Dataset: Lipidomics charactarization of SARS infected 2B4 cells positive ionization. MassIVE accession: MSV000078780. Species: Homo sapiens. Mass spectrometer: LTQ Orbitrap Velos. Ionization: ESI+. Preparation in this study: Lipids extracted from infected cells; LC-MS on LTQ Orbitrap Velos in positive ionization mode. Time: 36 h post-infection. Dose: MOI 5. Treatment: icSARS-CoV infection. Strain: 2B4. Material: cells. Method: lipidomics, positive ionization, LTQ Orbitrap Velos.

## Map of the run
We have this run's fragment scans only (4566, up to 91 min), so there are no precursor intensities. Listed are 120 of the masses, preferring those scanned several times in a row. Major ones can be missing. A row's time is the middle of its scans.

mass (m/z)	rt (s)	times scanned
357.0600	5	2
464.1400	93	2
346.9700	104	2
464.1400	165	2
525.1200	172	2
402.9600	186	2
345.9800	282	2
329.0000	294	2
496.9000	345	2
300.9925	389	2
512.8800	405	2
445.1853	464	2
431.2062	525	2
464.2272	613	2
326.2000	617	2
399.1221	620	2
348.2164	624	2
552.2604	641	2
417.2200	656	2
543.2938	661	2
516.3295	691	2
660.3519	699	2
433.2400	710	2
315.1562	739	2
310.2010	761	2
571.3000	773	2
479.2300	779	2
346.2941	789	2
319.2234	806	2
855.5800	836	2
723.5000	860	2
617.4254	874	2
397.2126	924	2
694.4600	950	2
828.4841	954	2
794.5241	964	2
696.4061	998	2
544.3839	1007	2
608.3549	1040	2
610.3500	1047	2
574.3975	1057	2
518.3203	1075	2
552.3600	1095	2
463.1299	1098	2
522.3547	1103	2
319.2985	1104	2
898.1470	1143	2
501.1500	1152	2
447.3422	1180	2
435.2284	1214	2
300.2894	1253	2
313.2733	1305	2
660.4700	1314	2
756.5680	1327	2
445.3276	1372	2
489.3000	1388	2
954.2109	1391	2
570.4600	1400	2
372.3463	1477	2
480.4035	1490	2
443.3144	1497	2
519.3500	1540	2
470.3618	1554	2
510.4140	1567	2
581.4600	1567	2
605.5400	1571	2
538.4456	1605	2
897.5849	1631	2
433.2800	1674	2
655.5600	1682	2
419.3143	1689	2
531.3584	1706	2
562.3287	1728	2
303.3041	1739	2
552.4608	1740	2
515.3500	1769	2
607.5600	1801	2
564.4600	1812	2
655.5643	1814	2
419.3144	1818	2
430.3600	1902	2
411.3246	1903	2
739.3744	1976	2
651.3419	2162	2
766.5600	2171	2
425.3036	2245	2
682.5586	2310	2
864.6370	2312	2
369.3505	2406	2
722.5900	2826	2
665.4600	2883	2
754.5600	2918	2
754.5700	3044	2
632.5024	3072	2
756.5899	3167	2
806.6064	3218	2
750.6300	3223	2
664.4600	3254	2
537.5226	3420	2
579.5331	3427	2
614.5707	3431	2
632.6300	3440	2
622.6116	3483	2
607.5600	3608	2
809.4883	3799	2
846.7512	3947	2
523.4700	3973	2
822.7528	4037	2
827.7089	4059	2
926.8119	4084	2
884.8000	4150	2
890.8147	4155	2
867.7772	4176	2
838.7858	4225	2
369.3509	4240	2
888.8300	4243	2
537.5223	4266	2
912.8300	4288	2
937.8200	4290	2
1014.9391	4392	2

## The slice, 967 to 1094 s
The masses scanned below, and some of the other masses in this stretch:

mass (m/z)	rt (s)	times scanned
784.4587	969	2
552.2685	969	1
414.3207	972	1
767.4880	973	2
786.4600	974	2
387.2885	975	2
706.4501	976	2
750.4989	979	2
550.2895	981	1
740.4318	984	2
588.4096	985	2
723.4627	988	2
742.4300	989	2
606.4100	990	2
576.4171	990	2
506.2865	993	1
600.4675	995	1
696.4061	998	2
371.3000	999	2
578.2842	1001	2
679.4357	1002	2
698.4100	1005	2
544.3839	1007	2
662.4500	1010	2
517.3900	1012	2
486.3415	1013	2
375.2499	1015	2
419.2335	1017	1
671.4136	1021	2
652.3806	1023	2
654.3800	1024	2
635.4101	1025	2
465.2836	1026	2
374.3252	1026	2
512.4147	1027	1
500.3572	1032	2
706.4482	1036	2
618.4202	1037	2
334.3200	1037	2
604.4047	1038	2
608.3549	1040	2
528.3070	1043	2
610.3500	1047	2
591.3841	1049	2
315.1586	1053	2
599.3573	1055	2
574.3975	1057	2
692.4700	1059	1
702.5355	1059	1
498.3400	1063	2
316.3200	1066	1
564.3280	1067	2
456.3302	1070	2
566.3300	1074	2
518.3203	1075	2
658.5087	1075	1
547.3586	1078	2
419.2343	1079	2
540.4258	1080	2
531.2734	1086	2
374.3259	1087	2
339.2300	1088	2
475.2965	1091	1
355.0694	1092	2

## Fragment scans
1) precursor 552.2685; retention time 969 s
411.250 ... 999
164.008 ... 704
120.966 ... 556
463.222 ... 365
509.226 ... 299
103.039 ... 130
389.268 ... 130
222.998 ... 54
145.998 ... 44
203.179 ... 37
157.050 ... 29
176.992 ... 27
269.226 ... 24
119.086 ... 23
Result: Ion C26H44NNaO8P+, likely [M+Na]+ of C26H44NO8P; structure open. Likely class: Glycerophospholipids.
Possible structures for C26H44NO8P [M+Na]+ (probability):
CCCCCC=CCC=CCC=CCC=CCCCC(=O)OC(COC=O)COP(=O)(O)OCCN (in silico), p=0.14
CCCCCC=CCC=CCC=CCC=CCCCC(=O)OCC(COP(=O)(O)OCCN)OC=O (in silico), p=0.06
not listed, p=0.80
Peak formulas, by exact mass:
103.039 C4H7O3+
145.998 C2H6NNaO3P+
164.008 C2H8NNaO4P+
222.998 C4H9NaO7P+
509.226 C24H39NaO8P+

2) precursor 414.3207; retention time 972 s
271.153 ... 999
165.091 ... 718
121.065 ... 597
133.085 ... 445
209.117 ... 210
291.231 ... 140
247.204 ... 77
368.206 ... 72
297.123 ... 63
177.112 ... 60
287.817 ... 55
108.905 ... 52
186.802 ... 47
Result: Ion C23H44NO5+, likely [M+NH4]+ of C23H40O5; structure open.
Possible structures for C23H40O5 [M+NH4]+ (probability):
CCCCCCC(C)(C)c1ccc(OCCOCCOCCOCCO)cc1, p=0.19
not listed, p=0.81
Peak formulas, by exact mass:
121.065 C8H9O+
165.091 C10H13O2+
209.117 C12H17O3+
271.153 C14H23O5+

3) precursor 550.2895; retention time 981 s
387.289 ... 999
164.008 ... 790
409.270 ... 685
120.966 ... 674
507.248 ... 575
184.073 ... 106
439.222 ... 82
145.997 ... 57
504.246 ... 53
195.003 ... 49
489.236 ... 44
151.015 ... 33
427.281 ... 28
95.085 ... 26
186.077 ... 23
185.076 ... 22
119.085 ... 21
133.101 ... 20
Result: Ion formula C27H46NNaO7P+; adduct and structure open. Likely class: Glycerophospholipids.
Peak formulas, by exact mass:
145.997 C2H6NNaO3P+
164.008 C2H8NNaO4P+
195.003 C3H9NaO6P+
409.270 C25H38NaO3+
489.236 C25H39NaO6P+
504.246 C25H40NNaO6P+
507.248 C25H41NaO7P+

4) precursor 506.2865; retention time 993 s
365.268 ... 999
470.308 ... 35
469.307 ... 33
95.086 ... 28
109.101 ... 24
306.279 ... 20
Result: Ion formula C24H45NO8P+; adduct and structure open. Likely class: Glycerophospholipids.
Peak formulas, by exact mass:
365.268 C22H37O4+

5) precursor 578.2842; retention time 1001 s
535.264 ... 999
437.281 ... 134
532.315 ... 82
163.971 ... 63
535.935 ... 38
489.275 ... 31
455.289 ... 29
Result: Ion formula probably C28H46NNaO8P+.
Peak formulas, by exact mass:
163.971 CH4NNaO5P+
437.281 C25H42O4P+
535.264 C26H43NNaO7P+•

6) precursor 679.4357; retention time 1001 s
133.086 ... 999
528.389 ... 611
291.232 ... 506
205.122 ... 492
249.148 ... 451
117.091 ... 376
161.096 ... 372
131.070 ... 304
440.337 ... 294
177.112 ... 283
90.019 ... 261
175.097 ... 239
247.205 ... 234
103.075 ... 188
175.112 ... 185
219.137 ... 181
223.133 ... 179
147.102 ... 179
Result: Ion formula probably C33H63N2O12+.
Peak formulas, by exact mass:
90.019 C2H4NO3+
103.075 C5H11O2+
117.091 C6H13O2+
131.070 C6H11O3+
133.086 C6H13O3+
147.102 C7H15O3+
161.096 C11H13O+
175.097 C8H15O4+
175.112 C12H15O+
177.112 C8H17O4+
205.122 C13H17O2+
219.137 C14H19O2+
223.133 C13H19O3+
247.205 C17H27O+
249.148 C15H21O3+
291.232 C19H31O2+
440.337 C25H46NO5+
528.389 C29H54NO7+

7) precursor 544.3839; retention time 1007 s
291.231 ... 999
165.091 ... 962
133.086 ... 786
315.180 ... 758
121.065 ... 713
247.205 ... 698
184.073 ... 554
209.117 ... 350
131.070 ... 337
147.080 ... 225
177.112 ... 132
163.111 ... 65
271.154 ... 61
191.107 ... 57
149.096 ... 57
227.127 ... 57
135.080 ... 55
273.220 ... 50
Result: Candidate ion formulas, none certain: C29H54NO8+ 0.75. If C29H54NO8+: fragment formulas: 315.180 C16H27O6+, 291.231 C19H31O2+, 273.220 C19H29O+, 271.154 C14H23O5+, 247.205 C17H27O+, 227.127 C12H19O4+, 209.117 C12H17O3+, 191.107 C12H15O2+, 165.091 C10H13O2+, 163.111 C11H15O+, 149.096 C10H13O+, 147.080 C10H11O+, 135.080 C9H11O+, 131.070 C6H11O3+, 121.065 C8H9O+.

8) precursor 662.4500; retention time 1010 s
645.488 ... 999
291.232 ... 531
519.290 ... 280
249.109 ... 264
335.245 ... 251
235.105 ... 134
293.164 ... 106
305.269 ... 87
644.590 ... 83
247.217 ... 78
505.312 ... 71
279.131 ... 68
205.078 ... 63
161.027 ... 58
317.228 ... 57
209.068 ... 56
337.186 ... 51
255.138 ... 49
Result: Ion formula C34H64NO11+; adduct and structure open. A better scan would help confirm this. Some main peaks are unassigned, so the spectrum may be mixed.

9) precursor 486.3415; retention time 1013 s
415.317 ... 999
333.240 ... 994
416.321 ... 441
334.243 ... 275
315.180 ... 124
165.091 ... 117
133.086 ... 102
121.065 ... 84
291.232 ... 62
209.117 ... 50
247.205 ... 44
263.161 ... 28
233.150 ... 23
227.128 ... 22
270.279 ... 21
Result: Ion C26H48NO7+, likely [M+NH4]+ of C26H44O7; structure open. Some main peaks are unassigned, so the spectrum may be mixed.

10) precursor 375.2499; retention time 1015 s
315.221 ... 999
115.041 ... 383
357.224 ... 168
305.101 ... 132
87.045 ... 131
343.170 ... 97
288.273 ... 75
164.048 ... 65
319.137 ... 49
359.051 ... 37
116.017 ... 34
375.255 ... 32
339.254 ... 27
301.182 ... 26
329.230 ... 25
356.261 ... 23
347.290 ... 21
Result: Ion formula probably C21H36NaO4+. This ion alone may not settle the call. Some main peaks are unassigned, so the spectrum may be mixed.

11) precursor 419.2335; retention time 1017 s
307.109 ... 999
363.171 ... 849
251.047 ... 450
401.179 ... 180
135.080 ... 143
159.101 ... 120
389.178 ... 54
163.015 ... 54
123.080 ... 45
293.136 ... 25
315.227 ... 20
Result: Ion C24H36O4P+, likely [M+H]+ of C24H35O4P; structure open. Likely class: Organic phosphoric acids and derivatives.
Possible structures for C24H35O4P [M+H]+ (probability):
CC(C)(C)c1ccc(OP(=O)(O)Oc2ccccc2C(C)(C)C)c(C(C)(C)C)c1, p=0.07
CCCCOP(=O)(Oc1ccc(C(C)(C)C)cc1)Oc1ccc(C(C)(C)C)cc1 (in silico), p=0.06
not listed, p=0.87
Peak formulas, by exact mass:
123.080 C8H11O+
135.080 C9H11O+
163.015 C5H8O4P+
251.047 C12H12O4P+
307.109 C16H20O4P+
363.171 C20H28O4P+

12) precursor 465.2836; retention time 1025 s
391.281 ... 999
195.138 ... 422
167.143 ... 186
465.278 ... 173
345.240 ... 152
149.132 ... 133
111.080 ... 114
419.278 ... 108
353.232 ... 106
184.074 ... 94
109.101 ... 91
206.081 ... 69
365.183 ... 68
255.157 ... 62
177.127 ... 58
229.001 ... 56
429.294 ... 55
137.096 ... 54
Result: Mass differences fit CH2O2 to 419.278. By mass alone: 149.132 C11H17+, 137.096 C9H13O+, 109.101 C8H13+.

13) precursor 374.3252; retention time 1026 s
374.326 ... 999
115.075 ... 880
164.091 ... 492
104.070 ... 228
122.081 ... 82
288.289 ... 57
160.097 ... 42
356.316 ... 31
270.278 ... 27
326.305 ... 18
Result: Ion formula probably C21H44NO4+.
Possible structures for C21H43NO4 [M+H]+ (probability):
CCCCCCCCCCCCCCC[N+](CCO)(CCO)CC(=O)[O-] (in silico), p=0.13
not listed, p=0.87
Peak formulas, by exact mass:
104.070 C4H10NO2+
115.075 C6H11O2+
122.081 C4H12NO3+
160.097 C7H14NO3+
164.091 C6H14NO4+
288.289 C17H38NO2+
374.326 C21H44NO4+ precursor

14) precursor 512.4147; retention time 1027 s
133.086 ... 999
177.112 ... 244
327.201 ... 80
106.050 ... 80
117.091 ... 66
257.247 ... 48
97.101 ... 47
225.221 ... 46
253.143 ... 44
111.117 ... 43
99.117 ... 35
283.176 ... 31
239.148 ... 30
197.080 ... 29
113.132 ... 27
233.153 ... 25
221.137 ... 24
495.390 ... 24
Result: Ion C26H58NO8+, likely [M+NH4]+ of C26H54O8; structure open. Likely class: Organooxygen compounds.
Possible structures for C26H54O8 [M+NH4]+ (probability):
Dodecylheptaglycol, CCCCCCCCCCCCOCCOCCOCCOCCOCCOCCOCCO, p=0.21
CCCCCCCCCCC(C)OCCOCCOCCOCCOCCOCCOCCO (in silico), p=0.04
CCCCCCCC(CCCC)OCCOCCOCCOCCOCCOCCOCCO, p=0.04
not listed, p=0.71
Peak formulas, by exact mass:
97.101 C7H13+
111.117 C8H15+
117.091 C6H13O2+
133.086 C6H13O3+
177.112 C8H17O4+
225.221 C15H29O+
253.143 C14H21O4+
257.247 C16H33O2+
327.201 C14H31O8+

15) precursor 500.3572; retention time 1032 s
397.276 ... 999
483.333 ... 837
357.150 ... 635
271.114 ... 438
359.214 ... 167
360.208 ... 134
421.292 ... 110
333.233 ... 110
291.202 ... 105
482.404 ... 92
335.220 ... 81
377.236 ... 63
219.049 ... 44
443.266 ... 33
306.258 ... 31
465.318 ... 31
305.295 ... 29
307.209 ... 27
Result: Ion formula C27H50NO7+; adduct and structure open. A better scan would help confirm this.

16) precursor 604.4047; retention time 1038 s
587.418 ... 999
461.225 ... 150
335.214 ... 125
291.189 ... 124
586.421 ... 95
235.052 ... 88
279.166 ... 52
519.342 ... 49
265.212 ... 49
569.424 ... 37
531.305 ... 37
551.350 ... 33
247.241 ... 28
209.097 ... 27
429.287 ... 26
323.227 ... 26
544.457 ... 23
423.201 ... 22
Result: Ion formula probably C31H58NO10+. A better scan would help confirm this. Some main peaks are unassigned, so the spectrum may be mixed.

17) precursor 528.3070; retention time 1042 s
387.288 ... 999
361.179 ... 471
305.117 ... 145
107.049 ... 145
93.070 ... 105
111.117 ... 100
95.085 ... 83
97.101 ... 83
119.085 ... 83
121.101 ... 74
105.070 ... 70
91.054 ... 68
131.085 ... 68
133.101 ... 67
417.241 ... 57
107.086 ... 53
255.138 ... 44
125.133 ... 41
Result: lysophosphatidylethanolamine; LPE 22:5; C27H46NO7P; [M+H]+. The chain is known only by its carbons and double bonds.
Peak formulas, by exact mass:
91.054 C7H7+
93.070 C7H9+
95.085 C7H11+
97.101 C7H13+
105.070 C8H9+
107.049 C7H7O+
107.086 C8H11+
111.117 C8H15+
119.085 C9H11+
121.101 C9H13+
125.133 C9H17+
131.085 C10H11+
133.101 C10H13+
255.138 C17H19O2+
361.179 C17H30O6P+
387.288 C25H39O3+
417.241 C21H38O6P+

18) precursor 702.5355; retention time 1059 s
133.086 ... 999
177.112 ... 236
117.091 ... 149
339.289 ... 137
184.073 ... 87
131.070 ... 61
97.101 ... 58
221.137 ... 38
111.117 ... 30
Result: Ion C35H76NO12+, likely [M+NH4]+ of C35H72O12; structure open.
Possible structures for C35H72O12 [M+NH4]+ (probability):
CCCCCCCCCCCCCOCCOCCOCCOCCOCCOCCOCCOCCOCCOCCOCCO, p=0.24
CC(C)CCCCCCCCCCOCCOCCOCCOCCOCCOCCOCCOCCOCCOCCOCCO, p=0.11
not listed, p=0.65
Peak formulas, by exact mass:
97.101 C7H13+
117.091 C6H13O2+
131.070 C6H11O3+
133.086 C6H13O3+
177.112 C8H17O4+
339.289 C21H39O3+

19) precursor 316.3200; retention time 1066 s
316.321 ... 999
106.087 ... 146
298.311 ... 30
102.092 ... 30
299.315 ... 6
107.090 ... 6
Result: Ion C19H42NO2+, likely [M+H]+ of C19H41NO2; structure open.
Possible structures (probability):
2-[2-hydroxyethyl(pentadecyl)amino]ethanol, CCCCCCCCCCCCCCCN(CCO)CCO as [M+H]+, p=0.47
Methyl stearate, CCCCCCCCCCCCCCCCCC(=O)OC as [M+NH4]+, p=0.17
FA 19:0, CCCCCCCCCCCCCCCCCCC(=O)O as [M+NH4]+, p=0.14
not listed, p=0.22
Peak formulas, by exact mass:
102.092 C5H12NO+
106.087 C4H12NO2+
298.311 C19H40NO+
316.321 C19H42NO2+ precursor

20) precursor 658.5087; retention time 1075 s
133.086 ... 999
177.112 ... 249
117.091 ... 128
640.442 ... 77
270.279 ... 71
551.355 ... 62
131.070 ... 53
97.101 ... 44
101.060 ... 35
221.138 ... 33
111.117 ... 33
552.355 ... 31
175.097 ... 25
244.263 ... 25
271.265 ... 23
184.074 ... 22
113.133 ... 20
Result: Ion C33H72NO11+, likely [M+NH4]+ of C33H68O11; structure open. Likely class: Organooxygen compounds.
Possible structures for C33H68O11 [M+NH4]+ (probability):
CC(C)CCCCCCCCCCOCCOCCOCCOCCOCCOCCOCCOCCOCCOCCO, p=0.24
C13-Alcohol-10-ethoxylate, CCCCCCCCCCCCCOCCOCCOCCOCCOCCOCCOCCOCCOCCOCCO, p=0.20
not listed, p=0.56
Peak formulas, by exact mass:
97.101 C7H13+
117.091 C6H13O2+
131.070 C6H11O3+
133.086 C6H13O3+
177.112 C8H17O4+
270.279 C17H36NO+

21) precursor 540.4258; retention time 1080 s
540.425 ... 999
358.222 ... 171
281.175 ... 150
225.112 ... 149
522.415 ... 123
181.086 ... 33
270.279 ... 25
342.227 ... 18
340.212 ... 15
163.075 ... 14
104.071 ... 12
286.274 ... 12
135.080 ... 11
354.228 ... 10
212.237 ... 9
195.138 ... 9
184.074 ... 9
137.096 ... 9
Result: Ion formula C31H58NO6+; adduct and structure open. Likely class: Fatty Acyls.
Peak formulas, by exact mass:
104.071 C4H10NO2+
135.080 C9H11O+
137.096 C9H13O+
163.075 C10H11O2+
181.086 C10H13O3+
195.138 C12H19O2+
212.237 C14H30N+
225.112 C12H17O4+
270.279 C17H36NO+
281.175 C16H25O4+
286.274 C17H36NO2+
340.212 C18H30NO5+
342.227 C18H32NO5+
354.228 C19H32NO5+
358.222 C18H32NO6+
522.415 C31H56NO5+
540.425 C31H58NO6+ precursor

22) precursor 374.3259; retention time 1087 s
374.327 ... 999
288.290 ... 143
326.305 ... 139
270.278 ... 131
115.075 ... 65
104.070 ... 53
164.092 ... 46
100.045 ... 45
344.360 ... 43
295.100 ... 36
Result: Ion formula probably C21H44NO4+.
Peak formulas, by exact mass:
104.070 C4H10NO2+
115.075 C6H11O2+
164.092 C6H14NO4+
270.278 C17H36NO+
288.290 C17H38NO2+
326.305 C20H40NO2+
374.327 C21H44NO4+ precursor

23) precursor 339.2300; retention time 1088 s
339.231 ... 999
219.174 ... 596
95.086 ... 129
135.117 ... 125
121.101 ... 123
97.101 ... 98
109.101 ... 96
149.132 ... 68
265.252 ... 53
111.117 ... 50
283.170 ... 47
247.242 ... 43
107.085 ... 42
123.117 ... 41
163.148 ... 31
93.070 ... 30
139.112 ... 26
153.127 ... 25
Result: Ion formula C23H31O2+; adduct and structure open.
Peak formulas, by exact mass:
93.070 C7H9+
95.086 C7H11+
97.101 C7H13+
107.085 C8H11+
109.101 C8H13+
111.117 C8H15+
121.101 C9H13+
123.117 C9H15+
135.117 C10H15+
139.112 C9H15O+
149.132 C11H17+
153.127 C10H17O+
163.148 C12H19+
219.174 C15H23O+
283.170 C19H23O2+
339.231 C23H31O2+ precursor

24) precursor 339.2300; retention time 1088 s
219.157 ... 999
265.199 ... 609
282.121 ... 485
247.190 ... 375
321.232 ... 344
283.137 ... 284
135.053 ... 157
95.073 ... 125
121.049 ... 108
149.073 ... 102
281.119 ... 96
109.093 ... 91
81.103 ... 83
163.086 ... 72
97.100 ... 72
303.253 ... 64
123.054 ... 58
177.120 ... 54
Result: Ion formula C23H31O2+; adduct and structure open. A better scan would help confirm this. Some main peaks are unassigned, so the spectrum may be mixed.

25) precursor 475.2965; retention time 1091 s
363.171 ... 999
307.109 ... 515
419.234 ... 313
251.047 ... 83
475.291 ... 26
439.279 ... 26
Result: Ion C28H44O4P+, likely [M+H]+ of C28H43O4P; structure open. Likely class: Organic phosphoric acids and derivatives.
Possible structures for C28H43O4P [M+H]+ (probability):
bis(2,4-ditert-butylphenyl) hydrogen phosphate, CC(C)(C)c1ccc(OP(=O)(O)Oc2ccc(C(C)(C)C)cc2C(C)(C)C)c(C(C)(C)C)c1, p=0.36
not listed, p=0.64
Peak formulas, by exact mass:
251.047 C12H12O4P+
307.109 C16H20O4P+
363.171 C20H28O4P+
419.234 C24H36O4P+

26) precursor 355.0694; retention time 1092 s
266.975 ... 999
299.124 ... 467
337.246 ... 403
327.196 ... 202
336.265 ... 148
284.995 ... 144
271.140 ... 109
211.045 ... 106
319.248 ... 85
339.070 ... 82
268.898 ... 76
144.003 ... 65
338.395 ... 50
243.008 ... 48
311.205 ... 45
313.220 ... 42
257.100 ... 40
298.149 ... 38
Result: Likely siloxane background ion. A better scan would help confirm this.

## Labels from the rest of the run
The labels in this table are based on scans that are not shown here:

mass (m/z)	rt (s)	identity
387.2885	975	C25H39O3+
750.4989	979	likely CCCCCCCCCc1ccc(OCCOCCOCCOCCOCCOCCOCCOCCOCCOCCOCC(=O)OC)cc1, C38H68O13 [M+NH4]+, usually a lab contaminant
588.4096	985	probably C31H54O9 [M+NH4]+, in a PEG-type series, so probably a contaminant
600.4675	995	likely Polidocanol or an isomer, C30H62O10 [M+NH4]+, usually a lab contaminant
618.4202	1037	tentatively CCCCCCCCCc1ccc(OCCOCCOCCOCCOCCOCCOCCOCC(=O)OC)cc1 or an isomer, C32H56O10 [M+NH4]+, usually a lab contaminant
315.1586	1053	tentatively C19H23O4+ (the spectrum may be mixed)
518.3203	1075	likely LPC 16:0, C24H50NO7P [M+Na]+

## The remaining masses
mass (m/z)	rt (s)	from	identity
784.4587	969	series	likely a PEG-type polymer or detergent, one of a series 44.026 Da apart in neutral mass
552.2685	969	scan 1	probably C26H44NO8P [M+Na]+
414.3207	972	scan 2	probably C23H40O5 [M+NH4]+
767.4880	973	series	likely a PEG-type polymer or detergent, one of a series 44.026 Da apart in neutral mass
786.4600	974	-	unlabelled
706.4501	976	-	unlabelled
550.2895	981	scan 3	C27H46NNaO7P+
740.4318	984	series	likely a PEG-type polymer or detergent, one of a series 44.026 Da apart in neutral mass
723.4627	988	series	likely a PEG-type polymer or detergent, one of a series 44.026 Da apart in neutral mass
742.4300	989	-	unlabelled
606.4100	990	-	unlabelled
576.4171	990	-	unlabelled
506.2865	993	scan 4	C24H45NO8P+
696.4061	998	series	likely a PEG-type polymer or detergent, one of a series 44.026 Da apart in neutral mass
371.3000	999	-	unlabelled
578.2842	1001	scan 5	tentatively C28H46NNaO8P+
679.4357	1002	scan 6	tentatively C33H63N2O12+
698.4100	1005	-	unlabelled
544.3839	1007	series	likely a PEG-type polymer or detergent, one of a series 44.026 Da apart in neutral mass
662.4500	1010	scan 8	probably C34H64NO11+ (the spectrum may be mixed)
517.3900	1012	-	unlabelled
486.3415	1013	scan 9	probably C26H44O7 [M+NH4]+ (the spectrum may be mixed)
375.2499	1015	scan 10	tentatively C21H36NaO4+ (the spectrum may be mixed)
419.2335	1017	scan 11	probably C24H35O4P [M+H]+
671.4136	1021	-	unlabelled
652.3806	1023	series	likely a PEG-type polymer or detergent, one of a series 44.026 Da apart in neutral mass
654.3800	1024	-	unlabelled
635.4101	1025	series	likely a PEG-type polymer or detergent, one of a series 44.026 Da apart in neutral mass
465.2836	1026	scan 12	unlabelled
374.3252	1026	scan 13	tentatively C21H44NO4+
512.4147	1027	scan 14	probably C26H54O8 [M+NH4]+
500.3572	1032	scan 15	probably C27H50NO7+, in a PEG-type series, so probably a contaminant
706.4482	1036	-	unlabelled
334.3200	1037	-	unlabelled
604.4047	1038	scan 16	tentatively C31H58NO10+ (the spectrum may be mixed)
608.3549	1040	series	likely a PEG-type polymer or detergent, one of a series 44.026 Da apart in neutral mass
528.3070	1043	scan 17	LPE 22:5, C27H46NO7P [M+H]+
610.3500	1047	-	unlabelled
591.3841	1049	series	likely a PEG-type polymer or detergent, one of a series 44.026 Da apart in neutral mass
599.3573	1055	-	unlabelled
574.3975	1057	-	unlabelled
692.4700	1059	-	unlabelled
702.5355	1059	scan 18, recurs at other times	probably C35H72O12 [M+NH4]+ (perhaps background, or a peak's tail)
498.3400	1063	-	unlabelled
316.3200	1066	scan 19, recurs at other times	probably C19H41NO2 [M+H]+ (perhaps background, or a peak's tail)
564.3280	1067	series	likely a PEG-type polymer or detergent, one of a series 44.026 Da apart in neutral mass
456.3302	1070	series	likely a PEG-type polymer or detergent, one of a series 44.026 Da apart in neutral mass
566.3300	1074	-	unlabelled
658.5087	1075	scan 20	probably C33H68O11 [M+NH4]+
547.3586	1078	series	likely a PEG-type polymer or detergent, one of a series 44.026 Da apart in neutral mass
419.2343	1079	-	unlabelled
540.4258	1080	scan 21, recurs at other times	C31H58NO6+ (perhaps background, or a peak's tail)
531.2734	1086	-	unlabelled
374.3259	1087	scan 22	tentatively C21H44NO4+
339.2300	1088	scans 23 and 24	C23H31O2+
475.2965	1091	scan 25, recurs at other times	probably C28H43O4P [M+H]+ (perhaps background, or a peak's tail)
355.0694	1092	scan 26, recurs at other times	probably a siloxane background ion (perhaps background, or a peak's tail)